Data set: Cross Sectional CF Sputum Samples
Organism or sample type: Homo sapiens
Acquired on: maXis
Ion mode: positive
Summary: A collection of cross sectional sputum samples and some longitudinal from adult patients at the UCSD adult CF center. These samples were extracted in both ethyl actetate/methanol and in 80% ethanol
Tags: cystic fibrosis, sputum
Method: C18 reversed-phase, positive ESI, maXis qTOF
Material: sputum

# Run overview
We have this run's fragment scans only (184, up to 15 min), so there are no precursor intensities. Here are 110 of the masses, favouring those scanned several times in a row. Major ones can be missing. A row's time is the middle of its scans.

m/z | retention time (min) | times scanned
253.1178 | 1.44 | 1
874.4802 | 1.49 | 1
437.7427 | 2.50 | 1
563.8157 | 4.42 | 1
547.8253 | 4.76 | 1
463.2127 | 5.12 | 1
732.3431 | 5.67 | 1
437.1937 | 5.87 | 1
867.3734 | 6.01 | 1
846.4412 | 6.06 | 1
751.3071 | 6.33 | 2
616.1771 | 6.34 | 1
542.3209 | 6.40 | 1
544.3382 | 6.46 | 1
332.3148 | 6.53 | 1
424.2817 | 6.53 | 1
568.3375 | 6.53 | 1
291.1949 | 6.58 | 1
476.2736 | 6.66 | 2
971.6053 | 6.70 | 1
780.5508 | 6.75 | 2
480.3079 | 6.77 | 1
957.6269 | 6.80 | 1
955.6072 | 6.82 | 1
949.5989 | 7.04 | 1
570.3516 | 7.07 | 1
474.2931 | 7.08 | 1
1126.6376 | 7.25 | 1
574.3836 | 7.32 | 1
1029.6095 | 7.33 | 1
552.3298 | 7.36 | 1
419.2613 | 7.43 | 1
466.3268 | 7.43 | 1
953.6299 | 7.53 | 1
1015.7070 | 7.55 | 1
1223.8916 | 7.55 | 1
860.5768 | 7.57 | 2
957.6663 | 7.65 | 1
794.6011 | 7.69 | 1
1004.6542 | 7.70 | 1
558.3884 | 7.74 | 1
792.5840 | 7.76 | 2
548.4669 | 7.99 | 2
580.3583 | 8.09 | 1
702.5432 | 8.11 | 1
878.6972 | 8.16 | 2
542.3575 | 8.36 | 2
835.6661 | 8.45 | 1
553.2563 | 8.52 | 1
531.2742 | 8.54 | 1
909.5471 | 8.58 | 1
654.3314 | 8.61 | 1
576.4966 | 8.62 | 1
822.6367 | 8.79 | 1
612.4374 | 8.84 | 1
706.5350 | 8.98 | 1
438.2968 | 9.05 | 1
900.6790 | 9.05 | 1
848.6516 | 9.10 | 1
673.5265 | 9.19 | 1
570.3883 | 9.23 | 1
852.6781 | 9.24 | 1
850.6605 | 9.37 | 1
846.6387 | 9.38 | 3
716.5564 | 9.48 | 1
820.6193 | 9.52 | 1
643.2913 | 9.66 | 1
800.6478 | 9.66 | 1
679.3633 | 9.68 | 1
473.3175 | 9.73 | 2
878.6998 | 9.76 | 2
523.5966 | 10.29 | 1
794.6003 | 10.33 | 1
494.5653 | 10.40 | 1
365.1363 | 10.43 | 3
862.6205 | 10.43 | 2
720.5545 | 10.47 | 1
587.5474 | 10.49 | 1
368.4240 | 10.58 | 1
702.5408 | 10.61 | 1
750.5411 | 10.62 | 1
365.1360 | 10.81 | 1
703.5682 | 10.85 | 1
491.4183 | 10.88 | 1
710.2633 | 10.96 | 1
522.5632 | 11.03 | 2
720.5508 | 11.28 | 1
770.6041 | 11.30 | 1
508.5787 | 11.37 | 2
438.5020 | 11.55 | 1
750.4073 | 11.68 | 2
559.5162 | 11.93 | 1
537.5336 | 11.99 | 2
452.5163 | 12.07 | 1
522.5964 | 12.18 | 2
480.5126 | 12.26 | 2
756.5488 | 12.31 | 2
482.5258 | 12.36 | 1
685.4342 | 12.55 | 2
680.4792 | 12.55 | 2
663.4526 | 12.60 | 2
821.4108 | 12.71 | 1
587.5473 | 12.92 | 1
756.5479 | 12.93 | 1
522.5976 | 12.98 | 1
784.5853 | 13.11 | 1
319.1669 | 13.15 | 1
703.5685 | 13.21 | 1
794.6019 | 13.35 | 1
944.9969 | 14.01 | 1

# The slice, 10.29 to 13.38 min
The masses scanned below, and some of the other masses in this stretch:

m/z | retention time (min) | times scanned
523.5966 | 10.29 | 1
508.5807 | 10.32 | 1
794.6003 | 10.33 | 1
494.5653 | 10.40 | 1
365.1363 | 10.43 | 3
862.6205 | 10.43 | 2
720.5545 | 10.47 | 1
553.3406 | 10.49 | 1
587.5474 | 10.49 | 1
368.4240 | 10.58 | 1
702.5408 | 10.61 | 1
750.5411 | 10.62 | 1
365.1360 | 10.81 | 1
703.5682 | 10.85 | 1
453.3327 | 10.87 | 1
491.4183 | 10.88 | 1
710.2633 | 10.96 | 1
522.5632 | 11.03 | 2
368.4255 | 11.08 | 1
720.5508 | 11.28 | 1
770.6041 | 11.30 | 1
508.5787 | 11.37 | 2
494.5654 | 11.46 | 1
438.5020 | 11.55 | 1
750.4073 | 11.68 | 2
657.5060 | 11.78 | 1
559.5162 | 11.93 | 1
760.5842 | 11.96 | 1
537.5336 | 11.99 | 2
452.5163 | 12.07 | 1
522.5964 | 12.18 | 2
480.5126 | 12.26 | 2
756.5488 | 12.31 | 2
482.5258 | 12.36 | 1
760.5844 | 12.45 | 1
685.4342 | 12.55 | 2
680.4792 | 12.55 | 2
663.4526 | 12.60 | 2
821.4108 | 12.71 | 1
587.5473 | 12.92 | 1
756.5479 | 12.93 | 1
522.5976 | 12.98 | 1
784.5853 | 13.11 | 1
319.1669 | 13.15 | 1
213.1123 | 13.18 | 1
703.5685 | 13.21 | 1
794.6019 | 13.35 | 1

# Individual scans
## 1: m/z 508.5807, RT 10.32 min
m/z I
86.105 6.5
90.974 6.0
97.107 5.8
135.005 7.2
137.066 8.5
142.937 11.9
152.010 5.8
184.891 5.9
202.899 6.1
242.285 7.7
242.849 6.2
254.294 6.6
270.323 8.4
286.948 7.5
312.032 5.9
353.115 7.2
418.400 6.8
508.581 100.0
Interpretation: Best ion formula, uncertain: C35H74N+.

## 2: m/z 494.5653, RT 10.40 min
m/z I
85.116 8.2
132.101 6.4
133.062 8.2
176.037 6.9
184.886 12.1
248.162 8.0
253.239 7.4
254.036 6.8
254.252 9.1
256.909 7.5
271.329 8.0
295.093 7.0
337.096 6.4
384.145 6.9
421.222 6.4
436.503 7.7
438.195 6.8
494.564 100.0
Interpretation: Best ion formula, uncertain: C34H72N+.

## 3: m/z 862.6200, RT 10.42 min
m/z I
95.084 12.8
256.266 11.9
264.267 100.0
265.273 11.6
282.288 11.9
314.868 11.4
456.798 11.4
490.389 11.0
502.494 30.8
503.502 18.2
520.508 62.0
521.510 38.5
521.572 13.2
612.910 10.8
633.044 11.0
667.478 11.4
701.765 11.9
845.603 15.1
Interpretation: The ion is C46H88NO13+. A better scan would help confirm this.

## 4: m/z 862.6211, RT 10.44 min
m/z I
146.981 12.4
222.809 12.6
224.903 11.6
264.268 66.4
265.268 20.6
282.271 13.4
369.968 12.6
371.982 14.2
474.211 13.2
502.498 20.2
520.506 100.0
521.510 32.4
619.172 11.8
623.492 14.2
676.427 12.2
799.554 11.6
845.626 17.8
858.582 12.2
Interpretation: Probably Hex2Cer 34:1;O2, C46H87NO13, as [M+H]+. (p = 0.83).
Fragment ions:
- m/z 845.626 C46H87NO12+•
- m/z 799.554 C44H79O12+
- m/z 676.427 C34H62NO12+
- m/z 623.492 C37H67O7+
- m/z 520.506 C34H66NO2+
- m/z 502.498 C34H64NO+
- m/z 264.268 C18H34N+
- m/z 146.981 C3HNO6+•

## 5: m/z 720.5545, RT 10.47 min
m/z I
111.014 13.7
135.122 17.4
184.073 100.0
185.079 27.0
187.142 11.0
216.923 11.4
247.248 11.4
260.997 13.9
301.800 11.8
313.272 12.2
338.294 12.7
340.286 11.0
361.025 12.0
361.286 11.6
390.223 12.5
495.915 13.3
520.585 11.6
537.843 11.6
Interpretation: Fragments are those of a phosphatidylcholine. Mass fits PC 31:0, C39H78NO8P, as [M+H]+. Only the total of carbons and double bonds is known.
Fragment ions:
- m/z 520.585 C36H74N+
- m/z 361.286 C20H42O3P+
- m/z 340.286 C20H38NO3+
- m/z 313.272 C19H37O3+

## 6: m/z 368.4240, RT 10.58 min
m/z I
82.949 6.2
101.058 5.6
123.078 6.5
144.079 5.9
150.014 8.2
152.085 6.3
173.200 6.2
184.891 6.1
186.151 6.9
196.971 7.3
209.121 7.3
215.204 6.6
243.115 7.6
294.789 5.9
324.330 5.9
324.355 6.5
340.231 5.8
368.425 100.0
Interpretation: Best ion formula, uncertain: C25H54N+.

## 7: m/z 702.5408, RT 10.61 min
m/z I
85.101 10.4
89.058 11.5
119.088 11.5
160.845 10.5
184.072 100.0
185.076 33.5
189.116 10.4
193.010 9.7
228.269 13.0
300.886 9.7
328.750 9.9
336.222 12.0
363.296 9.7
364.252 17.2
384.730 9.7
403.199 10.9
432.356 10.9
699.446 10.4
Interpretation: Best ion formula, uncertain: C39H77NO7P+. (p = 0.74).
Fragment ions:
- m/z 228.269 C15H34N+
- m/z 85.101 C6H13+

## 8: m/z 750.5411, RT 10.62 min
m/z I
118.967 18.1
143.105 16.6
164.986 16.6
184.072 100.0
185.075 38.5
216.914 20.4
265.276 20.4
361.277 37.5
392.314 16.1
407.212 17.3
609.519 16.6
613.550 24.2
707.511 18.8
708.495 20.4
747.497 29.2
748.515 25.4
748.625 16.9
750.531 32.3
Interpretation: Best ion formula, uncertain: C43H77NO7P+.

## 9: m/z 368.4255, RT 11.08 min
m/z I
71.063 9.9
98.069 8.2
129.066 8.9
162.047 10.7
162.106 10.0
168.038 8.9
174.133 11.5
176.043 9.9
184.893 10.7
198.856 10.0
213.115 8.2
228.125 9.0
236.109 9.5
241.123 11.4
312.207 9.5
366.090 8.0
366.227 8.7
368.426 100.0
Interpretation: Best ion formula, uncertain: C25H54N+. A better scan would help confirm this.

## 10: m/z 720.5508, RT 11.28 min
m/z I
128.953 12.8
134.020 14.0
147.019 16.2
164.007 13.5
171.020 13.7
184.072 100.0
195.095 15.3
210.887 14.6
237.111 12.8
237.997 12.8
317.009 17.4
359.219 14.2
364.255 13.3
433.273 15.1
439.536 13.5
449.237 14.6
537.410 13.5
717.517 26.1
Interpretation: Fragments are those of a phosphatidylcholine. Mass fits PC 31:0, C39H78NO8P, as [M+H]+.
Fragment ions:
- m/z 433.273 C22H42O6P+
- m/z 359.219 C15H36O7P+
- m/z 237.111 C13H17O4+
- m/z 171.020 C7H8O3P+
- m/z 147.019 C5H8O3P+

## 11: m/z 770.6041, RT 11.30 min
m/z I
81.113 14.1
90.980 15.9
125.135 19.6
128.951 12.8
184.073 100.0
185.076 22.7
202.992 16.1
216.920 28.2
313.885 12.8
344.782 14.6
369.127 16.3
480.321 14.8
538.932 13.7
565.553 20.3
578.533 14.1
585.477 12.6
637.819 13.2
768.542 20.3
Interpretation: Best ion formula, uncertain: C44H85NO7P+.

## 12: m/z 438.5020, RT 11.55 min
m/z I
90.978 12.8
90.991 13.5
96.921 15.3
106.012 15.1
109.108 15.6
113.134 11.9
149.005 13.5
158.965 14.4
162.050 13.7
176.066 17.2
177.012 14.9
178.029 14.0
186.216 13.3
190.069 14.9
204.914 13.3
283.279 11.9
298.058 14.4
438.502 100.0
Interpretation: Best ion formula, uncertain: C30H64N+. A better scan would help confirm this. Some main peaks are unassigned, so the spectrum may be mixed.

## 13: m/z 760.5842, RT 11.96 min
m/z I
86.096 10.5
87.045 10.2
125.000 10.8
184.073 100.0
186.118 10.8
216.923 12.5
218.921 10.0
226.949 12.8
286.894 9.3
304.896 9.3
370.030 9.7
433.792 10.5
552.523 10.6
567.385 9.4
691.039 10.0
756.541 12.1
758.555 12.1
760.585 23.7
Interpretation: phosphatidylcholine; PC 34:1; C42H82NO8P; [M+H]+.
Fragment ions:
- m/z 760.585 precursor
- m/z 125.000 C2H6O4P+
- m/z 87.045 C4H7O2+
- m/z 86.096 C5H12N+

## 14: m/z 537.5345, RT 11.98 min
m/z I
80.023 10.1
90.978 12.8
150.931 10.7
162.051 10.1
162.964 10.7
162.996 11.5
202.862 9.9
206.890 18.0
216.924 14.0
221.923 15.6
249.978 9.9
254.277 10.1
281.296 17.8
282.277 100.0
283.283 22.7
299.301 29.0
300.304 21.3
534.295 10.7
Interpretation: Best ion formula, uncertain: C34H69N2O2+. Some main peaks are unassigned, so the spectrum may be mixed.

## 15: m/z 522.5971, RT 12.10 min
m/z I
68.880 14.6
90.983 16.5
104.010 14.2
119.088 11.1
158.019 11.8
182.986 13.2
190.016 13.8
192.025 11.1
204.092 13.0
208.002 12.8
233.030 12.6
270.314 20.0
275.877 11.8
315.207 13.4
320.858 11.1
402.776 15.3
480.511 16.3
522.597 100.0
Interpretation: Best ion formula, uncertain: C36H76N+. Some main peaks are unassigned, so the spectrum may be mixed.

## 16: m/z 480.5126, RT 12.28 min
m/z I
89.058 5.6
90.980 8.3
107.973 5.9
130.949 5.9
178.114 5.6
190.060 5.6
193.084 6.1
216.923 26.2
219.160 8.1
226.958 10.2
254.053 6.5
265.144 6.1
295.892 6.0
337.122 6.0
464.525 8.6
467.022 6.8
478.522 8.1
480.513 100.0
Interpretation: Best ion formula, uncertain: C32H66NO+. A better scan would help confirm this.

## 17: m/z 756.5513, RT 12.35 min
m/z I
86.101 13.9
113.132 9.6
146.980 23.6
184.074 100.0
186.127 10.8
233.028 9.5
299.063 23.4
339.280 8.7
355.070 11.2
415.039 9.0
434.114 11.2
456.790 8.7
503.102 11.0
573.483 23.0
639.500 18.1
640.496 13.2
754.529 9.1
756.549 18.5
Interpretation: C42H79NO8P+; most likely C42H78NO8P as [M+H]+. No structure assigned. (p = 0.74).
Fragment ions:
- m/z 756.549 precursor
- m/z 640.496 C40H66NO5+
- m/z 186.127 C13H16N+
- m/z 113.132 C8H17+

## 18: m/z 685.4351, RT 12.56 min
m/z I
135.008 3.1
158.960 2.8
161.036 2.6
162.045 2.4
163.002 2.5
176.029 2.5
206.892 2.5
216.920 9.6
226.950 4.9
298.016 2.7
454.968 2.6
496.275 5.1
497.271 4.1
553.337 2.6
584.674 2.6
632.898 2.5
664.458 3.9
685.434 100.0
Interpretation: The ion is C42H63NaO4P+. This ion alone may not settle the call.

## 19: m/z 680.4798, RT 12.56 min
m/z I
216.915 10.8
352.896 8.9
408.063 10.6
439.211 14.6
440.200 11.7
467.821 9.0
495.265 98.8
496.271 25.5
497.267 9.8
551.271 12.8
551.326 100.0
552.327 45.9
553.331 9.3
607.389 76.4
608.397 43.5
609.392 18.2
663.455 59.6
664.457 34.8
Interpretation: Best ion formula, uncertain: C42H67NO4P+. (p = 0.75).
Fragment ions:
- m/z 664.457 C42H65O4P+•
- m/z 663.455 C42H64O4P+ (NH3 lost)
- m/z 608.397 C38H57O4P+•
- m/z 607.389 C38H56O4P+ (C4H11N lost)
- m/z 551.326 C34H48O4P+
- m/z 496.271 C30H41O4P+•
- m/z 495.265 C30H40O4P+
- m/z 440.200 C25H31NO4P+

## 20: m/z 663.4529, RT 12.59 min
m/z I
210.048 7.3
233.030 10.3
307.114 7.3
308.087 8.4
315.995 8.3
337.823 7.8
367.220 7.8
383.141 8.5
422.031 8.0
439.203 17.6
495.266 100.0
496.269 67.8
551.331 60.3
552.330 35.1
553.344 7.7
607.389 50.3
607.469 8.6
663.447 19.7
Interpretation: Tentatively Tris(2,4-di-tert-butylphenyl)phosphate, CC(C)(C)c1ccc(OP(=O)(Oc2ccc(C(C)(C)C)cc2C(C)(C)C)Oc2ccc(C(C)(C)C)cc2C(C)(C)C)c(C(C)(C)C)c1 (C42H63O4P, [M+H]+). (p = 0.54).
Fragment ions:
- m/z 663.447 precursor
- m/z 607.389 C38H56O4P+ (C4H8 lost)
- m/z 553.344 C34H50O4P+
- m/z 551.331 C34H48O4P+
- m/z 495.266 C30H40O4P+
- m/z 439.203 C26H32O4P+
- m/z 383.141 C22H24O4P+
Possible structures for C42H63O4P [M+H]+ (probability):
- Tris(2,4-di-tert-butylphenyl)phosphate, CC(C)(C)c1ccc(OP(=O)(Oc2ccc(C(C)(C)C)cc2C(C)(C)C)Oc2ccc(C(C)(C)C)cc2C(C)(C)C)c(C(C)(C)C)c1: 54%
- tris(2,3-ditert-butylphenyl) phosphate, CC(C)(C)c1cccc(OP(=O)(Oc2cccc(C(C)(C)C)c2C(C)(C)C)Oc2cccc(C(C)(C)C)c2C(C)(C)C)c1C(C)(C)C: 5%
- tris(2,6-ditert-butylphenyl) phosphate, CC(C)(C)c1cccc(C(C)(C)C)c1OP(=O)(Oc1c(C(C)(C)C)cccc1C(C)(C)C)Oc1c(C(C)(C)C)cccc1C(C)(C)C: 4%
- tris(2,5-ditert-butylphenyl) phosphate, CC(C)(C)c1ccc(C(C)(C)C)c(OP(=O)(Oc2cc(C(C)(C)C)ccc2C(C)(C)C)Oc2cc(C(C)(C)C)ccc2C(C)(C)C)c1: 4%
- other: 33%

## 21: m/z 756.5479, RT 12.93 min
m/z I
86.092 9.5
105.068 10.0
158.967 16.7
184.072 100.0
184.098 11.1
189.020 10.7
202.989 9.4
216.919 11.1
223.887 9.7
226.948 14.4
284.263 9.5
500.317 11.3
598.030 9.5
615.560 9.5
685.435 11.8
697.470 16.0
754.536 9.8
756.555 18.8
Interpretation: Tentatively the lipid PC 34:3 (C42H78NO8P, [M+H]+). A better scan would help confirm this. (p = 0.58).
Fragment ions:
- m/z 756.555 precursor
- m/z 500.317 C26H47NO6P+
- m/z 184.098 C9H14NO3+

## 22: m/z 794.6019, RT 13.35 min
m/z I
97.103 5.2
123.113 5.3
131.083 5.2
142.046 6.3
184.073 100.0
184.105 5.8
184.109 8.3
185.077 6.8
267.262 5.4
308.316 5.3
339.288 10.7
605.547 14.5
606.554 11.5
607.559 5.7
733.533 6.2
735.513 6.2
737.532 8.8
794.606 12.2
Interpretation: Lipid: PC O-38:5 (C46H84NO7P, [M+H]+).
Fragment ions:
- m/z 794.606 precursor
- m/z 606.554 C35H77NO4P+
- m/z 605.547 C39H73O4+
- m/z 339.288 C21H39O3+
- m/z 184.109 C6H19NO3P+

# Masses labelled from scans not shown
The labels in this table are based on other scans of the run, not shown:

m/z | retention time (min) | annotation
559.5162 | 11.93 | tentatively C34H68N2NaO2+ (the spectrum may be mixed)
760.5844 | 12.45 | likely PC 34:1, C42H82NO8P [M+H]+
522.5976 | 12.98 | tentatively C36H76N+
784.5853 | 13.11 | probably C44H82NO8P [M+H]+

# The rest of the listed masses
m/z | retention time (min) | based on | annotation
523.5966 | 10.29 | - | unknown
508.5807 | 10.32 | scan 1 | tentatively C35H74N+
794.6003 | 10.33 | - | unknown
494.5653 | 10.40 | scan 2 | tentatively C34H72N+
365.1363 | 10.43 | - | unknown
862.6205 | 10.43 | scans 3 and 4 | likely Hex2Cer 34:1;O2, C46H87NO13 [M+H]+
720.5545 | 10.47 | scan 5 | PC 31:0, C39H78NO8P [M+H]+
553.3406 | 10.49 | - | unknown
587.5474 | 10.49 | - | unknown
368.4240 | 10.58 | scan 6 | tentatively C25H54N+
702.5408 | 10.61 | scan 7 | tentatively C39H77NO7P+
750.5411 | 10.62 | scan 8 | tentatively C43H77NO7P+
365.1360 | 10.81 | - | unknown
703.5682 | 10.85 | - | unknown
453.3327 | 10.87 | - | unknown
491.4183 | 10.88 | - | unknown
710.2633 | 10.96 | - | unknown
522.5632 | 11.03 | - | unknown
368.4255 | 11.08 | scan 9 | tentatively C25H54N+
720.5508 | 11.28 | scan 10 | PC 31:0, C39H78NO8P [M+H]+
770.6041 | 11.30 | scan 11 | tentatively C44H85NO7P+
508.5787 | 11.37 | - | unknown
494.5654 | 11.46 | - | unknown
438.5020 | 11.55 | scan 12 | tentatively C30H64N+ (the spectrum may be mixed)
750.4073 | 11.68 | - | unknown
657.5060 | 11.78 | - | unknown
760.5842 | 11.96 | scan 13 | PC 34:1, C42H82NO8P [M+H]+
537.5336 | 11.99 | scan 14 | tentatively C34H69N2O2+ (the spectrum may be mixed)
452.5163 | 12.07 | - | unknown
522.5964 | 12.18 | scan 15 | tentatively C36H76N+ (the spectrum may be mixed)
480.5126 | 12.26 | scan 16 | tentatively C32H66NO+
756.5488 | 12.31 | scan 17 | probably C42H78NO8P [M+H]+
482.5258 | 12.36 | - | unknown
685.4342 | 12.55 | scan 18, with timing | probably [M+Na]+ of the molecule that gives 663.4526 (tentatively Tris(2,4-di-tert-butylphenyl)phosphate), usually a lab contaminant
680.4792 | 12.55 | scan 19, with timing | probably [M+NH4]+ of the molecule that gives 663.4526 (tentatively Tris(2,4-di-tert-butylphenyl)phosphate), usually a lab contaminant
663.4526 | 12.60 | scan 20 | tentatively Tris(2,4-di-tert-butylphenyl)phosphate, C42H63O4P [M+H]+, usually a lab contaminant
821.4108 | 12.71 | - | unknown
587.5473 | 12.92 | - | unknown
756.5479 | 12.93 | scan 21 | tentatively PC 34:3, C42H78NO8P [M+H]+
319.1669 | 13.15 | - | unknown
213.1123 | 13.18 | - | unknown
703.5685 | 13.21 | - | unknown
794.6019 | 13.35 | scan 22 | PC O-38:5, C46H84NO7P [M+H]+

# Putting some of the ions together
- At 12.60 min, 3 masses probably come from one molecule, tentatively Tris(2,4-di-tert-butylphenyl)phosphate (C42H63O4P), usually a lab contaminant: 663.4526 [M+H]+, 685.4342 [M+Na]+ and 680.4792 [M+NH4]+.